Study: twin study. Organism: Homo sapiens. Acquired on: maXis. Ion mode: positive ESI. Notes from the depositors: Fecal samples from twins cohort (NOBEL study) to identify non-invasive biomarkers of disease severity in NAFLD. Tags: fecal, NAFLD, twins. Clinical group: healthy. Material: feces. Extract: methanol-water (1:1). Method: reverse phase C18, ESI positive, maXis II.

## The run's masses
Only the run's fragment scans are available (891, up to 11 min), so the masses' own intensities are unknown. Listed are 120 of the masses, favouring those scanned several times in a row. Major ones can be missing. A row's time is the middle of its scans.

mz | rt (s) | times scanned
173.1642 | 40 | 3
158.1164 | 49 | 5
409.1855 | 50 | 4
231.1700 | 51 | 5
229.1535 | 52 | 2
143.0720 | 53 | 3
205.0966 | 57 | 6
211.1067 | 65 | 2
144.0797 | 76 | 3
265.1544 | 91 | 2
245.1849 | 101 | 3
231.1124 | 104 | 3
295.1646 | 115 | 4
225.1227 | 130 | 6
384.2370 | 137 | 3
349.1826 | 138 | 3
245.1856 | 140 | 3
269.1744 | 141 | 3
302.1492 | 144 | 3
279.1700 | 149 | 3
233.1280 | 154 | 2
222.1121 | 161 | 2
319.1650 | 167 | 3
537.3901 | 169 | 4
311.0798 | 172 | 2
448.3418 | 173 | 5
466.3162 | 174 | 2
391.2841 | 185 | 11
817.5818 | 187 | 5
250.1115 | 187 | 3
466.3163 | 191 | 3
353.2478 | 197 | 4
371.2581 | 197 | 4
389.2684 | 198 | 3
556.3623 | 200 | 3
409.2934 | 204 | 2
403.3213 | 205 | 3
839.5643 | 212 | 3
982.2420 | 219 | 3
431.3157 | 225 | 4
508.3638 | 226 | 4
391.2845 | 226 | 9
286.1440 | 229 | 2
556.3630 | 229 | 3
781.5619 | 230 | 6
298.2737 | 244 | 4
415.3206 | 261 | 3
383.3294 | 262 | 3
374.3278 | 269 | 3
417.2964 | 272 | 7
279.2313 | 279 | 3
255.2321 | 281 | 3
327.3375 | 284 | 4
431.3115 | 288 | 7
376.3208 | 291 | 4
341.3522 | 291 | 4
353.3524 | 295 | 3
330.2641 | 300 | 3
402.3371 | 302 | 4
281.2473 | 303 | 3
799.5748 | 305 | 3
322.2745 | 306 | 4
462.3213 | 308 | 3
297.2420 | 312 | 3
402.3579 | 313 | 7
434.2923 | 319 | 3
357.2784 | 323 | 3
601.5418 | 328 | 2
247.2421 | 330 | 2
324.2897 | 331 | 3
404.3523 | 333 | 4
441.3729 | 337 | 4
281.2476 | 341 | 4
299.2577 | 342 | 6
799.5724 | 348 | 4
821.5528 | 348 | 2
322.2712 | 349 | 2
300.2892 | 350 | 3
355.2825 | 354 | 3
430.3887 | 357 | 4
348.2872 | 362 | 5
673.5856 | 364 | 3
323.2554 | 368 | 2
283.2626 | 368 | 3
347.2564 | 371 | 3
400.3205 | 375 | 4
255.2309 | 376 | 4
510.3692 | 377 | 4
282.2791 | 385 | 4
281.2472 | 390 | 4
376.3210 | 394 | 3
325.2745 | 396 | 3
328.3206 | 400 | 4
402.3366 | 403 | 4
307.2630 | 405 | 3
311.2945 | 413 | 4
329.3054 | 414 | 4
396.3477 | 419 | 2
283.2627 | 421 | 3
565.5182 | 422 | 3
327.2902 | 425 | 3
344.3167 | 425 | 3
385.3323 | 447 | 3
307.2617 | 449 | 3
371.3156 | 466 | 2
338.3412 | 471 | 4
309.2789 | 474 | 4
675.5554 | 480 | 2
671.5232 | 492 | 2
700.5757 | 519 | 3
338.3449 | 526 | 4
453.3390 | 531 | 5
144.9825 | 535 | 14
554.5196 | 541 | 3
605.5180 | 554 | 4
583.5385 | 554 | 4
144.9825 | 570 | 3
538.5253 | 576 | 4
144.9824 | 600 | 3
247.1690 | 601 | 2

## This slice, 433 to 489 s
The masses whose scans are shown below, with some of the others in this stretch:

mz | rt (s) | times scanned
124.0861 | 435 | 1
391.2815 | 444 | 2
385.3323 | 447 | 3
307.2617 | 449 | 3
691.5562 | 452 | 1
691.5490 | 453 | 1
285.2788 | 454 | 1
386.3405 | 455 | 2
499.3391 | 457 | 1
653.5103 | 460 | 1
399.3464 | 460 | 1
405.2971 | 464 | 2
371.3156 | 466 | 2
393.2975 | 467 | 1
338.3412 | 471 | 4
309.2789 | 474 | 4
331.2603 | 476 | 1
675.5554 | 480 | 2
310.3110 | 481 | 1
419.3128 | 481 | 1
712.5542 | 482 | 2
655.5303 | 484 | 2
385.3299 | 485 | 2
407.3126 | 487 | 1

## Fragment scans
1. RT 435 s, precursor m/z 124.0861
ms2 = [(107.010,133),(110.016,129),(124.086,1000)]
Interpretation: Best ion formula, uncertain: C6H10N3+. A better scan would help confirm this.

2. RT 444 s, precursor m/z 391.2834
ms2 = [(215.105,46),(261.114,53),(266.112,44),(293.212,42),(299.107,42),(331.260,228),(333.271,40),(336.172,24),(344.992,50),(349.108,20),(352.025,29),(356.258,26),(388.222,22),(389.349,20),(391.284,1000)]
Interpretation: Best ion formula, uncertain: C24H39O4+.

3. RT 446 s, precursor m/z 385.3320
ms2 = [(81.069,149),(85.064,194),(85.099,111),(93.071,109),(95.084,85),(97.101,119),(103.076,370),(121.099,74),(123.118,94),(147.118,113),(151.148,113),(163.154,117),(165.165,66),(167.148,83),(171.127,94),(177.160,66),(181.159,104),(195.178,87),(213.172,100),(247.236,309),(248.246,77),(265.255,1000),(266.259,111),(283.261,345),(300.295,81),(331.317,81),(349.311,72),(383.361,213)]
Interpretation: Best ion formula, uncertain: C23H45O4+.

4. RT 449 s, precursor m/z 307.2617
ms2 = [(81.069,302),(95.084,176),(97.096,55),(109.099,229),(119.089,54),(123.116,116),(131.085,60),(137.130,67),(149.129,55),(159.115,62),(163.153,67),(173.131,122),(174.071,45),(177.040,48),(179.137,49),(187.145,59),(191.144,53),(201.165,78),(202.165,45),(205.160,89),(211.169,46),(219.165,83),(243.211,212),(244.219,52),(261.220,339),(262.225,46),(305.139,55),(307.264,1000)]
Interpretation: Losses from the precursor: C2H6O to 261.220. Low-mass fragments fit 123.116 C9H15+, 95.084 C7H11+, 81.069 C6H9+. No formula scored well. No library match.

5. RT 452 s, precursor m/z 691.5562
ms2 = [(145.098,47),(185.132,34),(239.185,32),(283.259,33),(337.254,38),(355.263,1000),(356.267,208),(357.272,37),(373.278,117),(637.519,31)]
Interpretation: Ion C42H75O7+, likely [M+H]+ of C42H74O7; structure open.
Chance of each structure for C42H74O7 [M+H]+:
- CCCCCCC(O)CCCCCCCCCCC(=O)OC1CCC2(C)C(C1)CC(O)C1C2CC(O)C2(C)C(C(C)CCC(=O)O)CCC12 (in silico): 0.17
- CCCCCCC(CCCCCCCCCCC(=O)O)OC(=O)CCC(C)C1CCC2C3C(O)CC4CC(O)CCC4(C)C3CC(O)C12C (in silico): 0.04
- not listed: 0.79
Peaks:
- 355.263 C24H35O2+

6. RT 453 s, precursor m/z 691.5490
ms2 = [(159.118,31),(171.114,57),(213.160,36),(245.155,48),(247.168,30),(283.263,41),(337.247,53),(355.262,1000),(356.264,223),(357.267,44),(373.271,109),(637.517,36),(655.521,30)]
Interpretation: Ion C42H75O7+, likely [M+H]+ of C42H74O7; structure open.
Chance of each structure for C42H74O7 [M+H]+:
- CCCCCCC(O)CCCCCCCCCCC(=O)OC1CCC2(C)C(C1)CC(O)C1C2CC(O)C2(C)C(C(C)CCC(=O)O)CCC12 (in silico): 0.17
- CCCCCCC(CCCCCCCCCCC(=O)O)OC(=O)CCC(C)C1CCC2C3C(O)CC4CC(O)CCC4(C)C3CC(O)C12C (in silico): 0.04
- not listed: 0.79
Peaks:
- 283.263 C18H35O2+
- 355.262 C24H35O2+
- 373.271 C24H37O3+

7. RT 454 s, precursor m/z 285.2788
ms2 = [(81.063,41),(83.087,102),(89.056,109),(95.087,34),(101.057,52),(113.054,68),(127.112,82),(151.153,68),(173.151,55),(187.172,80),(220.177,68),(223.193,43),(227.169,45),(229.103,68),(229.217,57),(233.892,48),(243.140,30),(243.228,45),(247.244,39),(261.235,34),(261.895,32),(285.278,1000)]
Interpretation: Ion C18H37O2+, likely [M+H]+ of C18H36O2; structure open.

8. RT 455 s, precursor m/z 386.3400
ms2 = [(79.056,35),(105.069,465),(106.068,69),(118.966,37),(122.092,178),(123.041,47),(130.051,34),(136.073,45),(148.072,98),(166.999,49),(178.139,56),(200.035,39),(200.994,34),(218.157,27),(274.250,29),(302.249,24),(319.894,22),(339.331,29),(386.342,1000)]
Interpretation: The ion is C26H44NO+.

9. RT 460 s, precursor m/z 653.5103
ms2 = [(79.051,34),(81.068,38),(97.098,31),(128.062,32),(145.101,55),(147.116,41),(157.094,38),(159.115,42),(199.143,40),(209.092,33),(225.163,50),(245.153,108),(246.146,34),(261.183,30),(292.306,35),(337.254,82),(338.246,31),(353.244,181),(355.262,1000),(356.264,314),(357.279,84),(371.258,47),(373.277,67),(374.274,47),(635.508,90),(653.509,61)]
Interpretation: Ion C40H70NaO5+, likely [M+Na]+ of C40H70O5; structure open. Likely class: Steroids and steroid derivatives.
Chance of each structure for C40H70O5 [M+Na]+:
- CCCCCCCCCCCCCCCC(=O)OC1CCC2(C)C(C1)CC(O)C1C2CC(O)C2(C)C(C(C)CCC=O)CCC12 (in silico): 0.12
- not listed: 0.88
Peaks:
- 145.101 C11H13+
- 147.116 C11H15+
- 159.115 C12H15+
- 225.163 C17H21+
- 245.153 C16H21O2+
- 355.262 C24H35O2+
- 357.279 C24H37O2+
- 371.258 C24H35O3+
- 653.509 C40H70NaO5+ (precursor)

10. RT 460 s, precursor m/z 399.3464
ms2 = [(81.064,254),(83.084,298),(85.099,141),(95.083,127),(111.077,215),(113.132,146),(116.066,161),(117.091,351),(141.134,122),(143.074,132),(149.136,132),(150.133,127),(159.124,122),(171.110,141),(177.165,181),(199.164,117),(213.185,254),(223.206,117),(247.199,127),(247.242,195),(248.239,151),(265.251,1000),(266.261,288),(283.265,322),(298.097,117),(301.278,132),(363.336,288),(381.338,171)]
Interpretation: The ion is C24H47O4+. Some main peaks are unassigned, so the spectrum may be mixed.

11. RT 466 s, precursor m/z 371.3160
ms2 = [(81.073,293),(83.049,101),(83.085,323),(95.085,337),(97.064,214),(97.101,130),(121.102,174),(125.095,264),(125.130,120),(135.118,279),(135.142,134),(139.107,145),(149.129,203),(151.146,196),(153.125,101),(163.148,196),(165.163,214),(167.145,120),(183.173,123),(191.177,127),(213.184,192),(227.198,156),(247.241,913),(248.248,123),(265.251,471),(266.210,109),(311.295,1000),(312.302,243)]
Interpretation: Best ion formula, uncertain: C22H43O4+.
Peaks:
- 83.049 C5H7O+
- 83.085 C6H11+
- 95.085 C7H11+
- 97.064 C6H9O+
- 97.101 C7H13+
- 125.095 C8H13O+
- 151.146 C11H19+
- 153.125 C10H17O+
- 163.148 C12H19+
- 165.163 C12H21+
- 183.173 C12H23O+ (loss of C10H20O3)
- 191.177 C14H23+
- 213.184 C13H25O2+ (loss of C9H18O2)
- 227.198 C14H27O2+ (loss of C8H16O2)
- 265.251 C18H33O+ (loss of C4H10O3)

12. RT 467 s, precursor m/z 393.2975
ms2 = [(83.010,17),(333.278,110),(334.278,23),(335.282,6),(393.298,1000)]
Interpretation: Ion C22H42NaO4+, likely [M+Na]+ of C22H42O4; structure open. A better scan would help confirm this.
Chance of each structure for C22H42O4 [M+Na]+:
- Dioctyl adipate, CCCCCCCCOC(=O)CCCCC(=O)OCCCCCCCC: 0.16
- not listed: 0.84
Peaks:
- 83.010 C2H4NaO2+
- 333.278 C22H37O2+
- 393.298 C22H42NaO4+ (precursor)

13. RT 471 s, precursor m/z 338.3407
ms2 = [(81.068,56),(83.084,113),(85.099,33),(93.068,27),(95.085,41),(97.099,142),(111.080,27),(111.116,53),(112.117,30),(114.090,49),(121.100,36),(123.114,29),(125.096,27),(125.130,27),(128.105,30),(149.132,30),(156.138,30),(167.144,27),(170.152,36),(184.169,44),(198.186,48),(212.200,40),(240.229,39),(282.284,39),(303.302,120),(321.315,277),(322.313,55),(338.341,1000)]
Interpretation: Ion C22H44NO+, likely [M+H]+ of C22H43NO; structure open. Likely class: Fatty Acyls.
Peaks:
- 83.084 C6H11+
- 93.068 C7H9+
- 95.085 C7H11+
- 97.099 C7H13+
- 111.080 C7H11O+
- 111.116 C8H15+
- 114.090 C6H12NO+
- 121.100 C9H13+
- 125.096 C8H13O+
- 149.132 C11H17+
- 156.138 C9H18NO+ (loss of C13H26)
- 170.152 C10H20NO+ (loss of C12H24)
- 184.169 C11H22NO+ (loss of C11H22)
- 212.200 C13H26NO+ (loss of C9H18)
- 303.302 C22H39+ (loss of H2O + NH3)
- 321.315 C22H41O+ (loss of NH3)
- 338.341 C22H44NO+ (precursor)

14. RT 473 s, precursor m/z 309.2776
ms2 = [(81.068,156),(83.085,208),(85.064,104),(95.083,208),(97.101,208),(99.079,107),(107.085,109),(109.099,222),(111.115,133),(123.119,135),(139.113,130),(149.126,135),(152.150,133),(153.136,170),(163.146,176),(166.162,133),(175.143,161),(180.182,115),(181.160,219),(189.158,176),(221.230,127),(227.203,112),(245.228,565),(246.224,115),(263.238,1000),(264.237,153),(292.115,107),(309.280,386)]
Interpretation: The ion is C20H37O2+.

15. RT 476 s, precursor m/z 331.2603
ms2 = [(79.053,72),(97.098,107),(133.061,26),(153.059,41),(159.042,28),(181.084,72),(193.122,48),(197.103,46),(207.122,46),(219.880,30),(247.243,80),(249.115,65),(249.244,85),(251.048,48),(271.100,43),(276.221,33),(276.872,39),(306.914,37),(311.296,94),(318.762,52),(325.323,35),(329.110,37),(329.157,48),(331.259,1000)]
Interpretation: The ion is C20H36NaO2+. Another ion of the same compound would help confirm this.

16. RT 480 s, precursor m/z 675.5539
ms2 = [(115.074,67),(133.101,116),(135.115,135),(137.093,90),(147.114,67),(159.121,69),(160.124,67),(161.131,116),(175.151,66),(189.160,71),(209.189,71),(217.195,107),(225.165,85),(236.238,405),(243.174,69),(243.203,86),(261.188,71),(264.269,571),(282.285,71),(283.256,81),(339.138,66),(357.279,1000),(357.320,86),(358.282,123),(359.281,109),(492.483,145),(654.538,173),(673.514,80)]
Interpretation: Best ion formula, uncertain: C42H75O6+. A better scan would help confirm this. Some main peaks are unassigned, so the spectrum may be mixed.

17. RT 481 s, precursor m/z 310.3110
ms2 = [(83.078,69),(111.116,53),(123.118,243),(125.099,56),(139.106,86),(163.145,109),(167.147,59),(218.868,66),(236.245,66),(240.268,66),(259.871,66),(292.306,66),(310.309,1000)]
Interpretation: Best ion formula, uncertain: C20H40NO+. A better scan would help confirm this.

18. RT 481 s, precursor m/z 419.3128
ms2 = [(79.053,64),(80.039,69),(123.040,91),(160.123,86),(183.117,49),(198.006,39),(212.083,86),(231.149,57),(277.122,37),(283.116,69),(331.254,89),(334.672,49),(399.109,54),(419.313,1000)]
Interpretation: Best ion formula, uncertain: C24H44NaO4+. A better scan would help confirm this.

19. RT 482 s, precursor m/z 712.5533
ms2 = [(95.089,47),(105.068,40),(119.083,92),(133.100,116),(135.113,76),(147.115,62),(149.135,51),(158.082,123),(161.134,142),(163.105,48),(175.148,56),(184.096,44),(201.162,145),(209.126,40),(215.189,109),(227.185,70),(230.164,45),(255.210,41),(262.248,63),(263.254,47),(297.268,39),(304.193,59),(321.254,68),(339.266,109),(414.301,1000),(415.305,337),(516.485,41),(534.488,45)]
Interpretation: The ion is C44H74NO6+. A better scan would help confirm this.

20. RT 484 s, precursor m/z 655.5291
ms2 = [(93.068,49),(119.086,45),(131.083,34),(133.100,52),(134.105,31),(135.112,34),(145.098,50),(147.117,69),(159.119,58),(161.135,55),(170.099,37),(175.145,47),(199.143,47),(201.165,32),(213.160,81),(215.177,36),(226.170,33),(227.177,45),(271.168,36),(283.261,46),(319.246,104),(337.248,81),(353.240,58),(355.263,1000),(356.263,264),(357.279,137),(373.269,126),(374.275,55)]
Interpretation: Likely CCCCCC=CCC=CCCCCCCCC(=O)OC1CCC2(C)C(CCC3C2CC(O)C2(C)C(C(C)CCC(=O)O)CCC32)C1 or a close isomer (C42H70O5, [M+H]+). Likely class: Steroids and steroid derivatives.
Peaks:
- 93.068 C7H9+
- 133.100 C10H13+
- 147.117 C11H15+
- 227.177 C17H23+
- 283.261 C18H35O2+
- 319.246 C17H35O5+
- 337.248 C24H33O+
- 355.263 C24H35O2+
- 373.269 C24H37O3+

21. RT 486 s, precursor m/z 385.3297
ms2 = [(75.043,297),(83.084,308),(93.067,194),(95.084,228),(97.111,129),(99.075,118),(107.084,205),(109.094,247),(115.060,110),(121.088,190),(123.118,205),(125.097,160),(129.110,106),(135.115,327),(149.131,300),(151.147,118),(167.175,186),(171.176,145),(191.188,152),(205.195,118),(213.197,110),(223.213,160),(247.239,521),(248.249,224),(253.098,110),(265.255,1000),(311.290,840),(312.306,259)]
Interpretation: Best ion formula, uncertain: C23H45O4+.

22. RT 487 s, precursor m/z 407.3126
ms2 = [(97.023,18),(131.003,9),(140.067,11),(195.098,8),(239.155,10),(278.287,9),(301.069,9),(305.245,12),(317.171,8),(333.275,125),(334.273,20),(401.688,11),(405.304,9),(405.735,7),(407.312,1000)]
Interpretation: A weak lead: MG 20:1, C23H44O4, [M+Na]+. Another ion of the same compound would help confirm this.
Peaks:
- 195.098 C9H16NaO3+
- 407.312 C23H44NaO4+ (precursor)

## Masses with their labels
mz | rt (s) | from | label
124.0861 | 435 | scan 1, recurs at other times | tentatively C6H10N3+ (perhaps background, or a peak's tail)
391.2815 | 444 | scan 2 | tentatively C24H39O4+
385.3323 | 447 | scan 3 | tentatively C23H45O4+
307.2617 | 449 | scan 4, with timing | probably [M+Na]+ of the molecule that gives 285.2788 (C18H36O2)
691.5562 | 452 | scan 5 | probably C42H74O7 [M+H]+
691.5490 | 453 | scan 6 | probably C42H74O7 [M+H]+
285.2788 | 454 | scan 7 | probably C18H36O2 [M+H]+
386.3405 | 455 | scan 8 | probably C26H44NO+
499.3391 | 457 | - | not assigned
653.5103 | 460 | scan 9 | probably C40H70O5 [M+Na]+
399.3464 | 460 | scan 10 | probably C24H47O4+ (the spectrum may be mixed)
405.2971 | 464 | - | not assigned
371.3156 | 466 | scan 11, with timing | probably [M+H]+ of the molecule that gives 393.2975 (C22H42O4)
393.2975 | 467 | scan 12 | probably C22H42O4 [M+Na]+
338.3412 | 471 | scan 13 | probably C22H43NO [M+H]+
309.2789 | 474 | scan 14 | probably C20H37O2+
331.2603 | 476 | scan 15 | probably C20H36NaO2+
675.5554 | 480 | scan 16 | tentatively C42H75O6+ (the spectrum may be mixed)
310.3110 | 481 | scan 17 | tentatively C20H40NO+
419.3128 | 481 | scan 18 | tentatively C24H44NaO4+
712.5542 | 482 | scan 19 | probably C44H74NO6+
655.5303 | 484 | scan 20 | likely CCCCCC=CCC=CCCCCCCCC(=O)OC1CCC2(C)C(CCC3C2CC(O)C2(C)C(C(C)CCC(=O)O)CCC32)C1 or an isomer, C42H70O5 [M+H]+
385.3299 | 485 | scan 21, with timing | probably [M+H]+ of the molecule that gives 407.3126 (tentatively MG 20:1)
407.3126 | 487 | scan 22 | tentatively MG 20:1, C23H44O4 [M+Na]+

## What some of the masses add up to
- At 454 s, 2 masses probably come from one molecule, C18H36O2: 285.2788 [M+H]+ and 307.2617 [M+Na]+.
- At 467 s, 2 masses probably come from one molecule, C22H42O4: 393.2975 [M+Na]+ and 371.3156 [M+H]+.
- At 487 s, 2 masses probably come from one molecule, tentatively MG 20:1 (C23H44O4): 407.3126 [M+Na]+ and 385.3299 [M+H]+.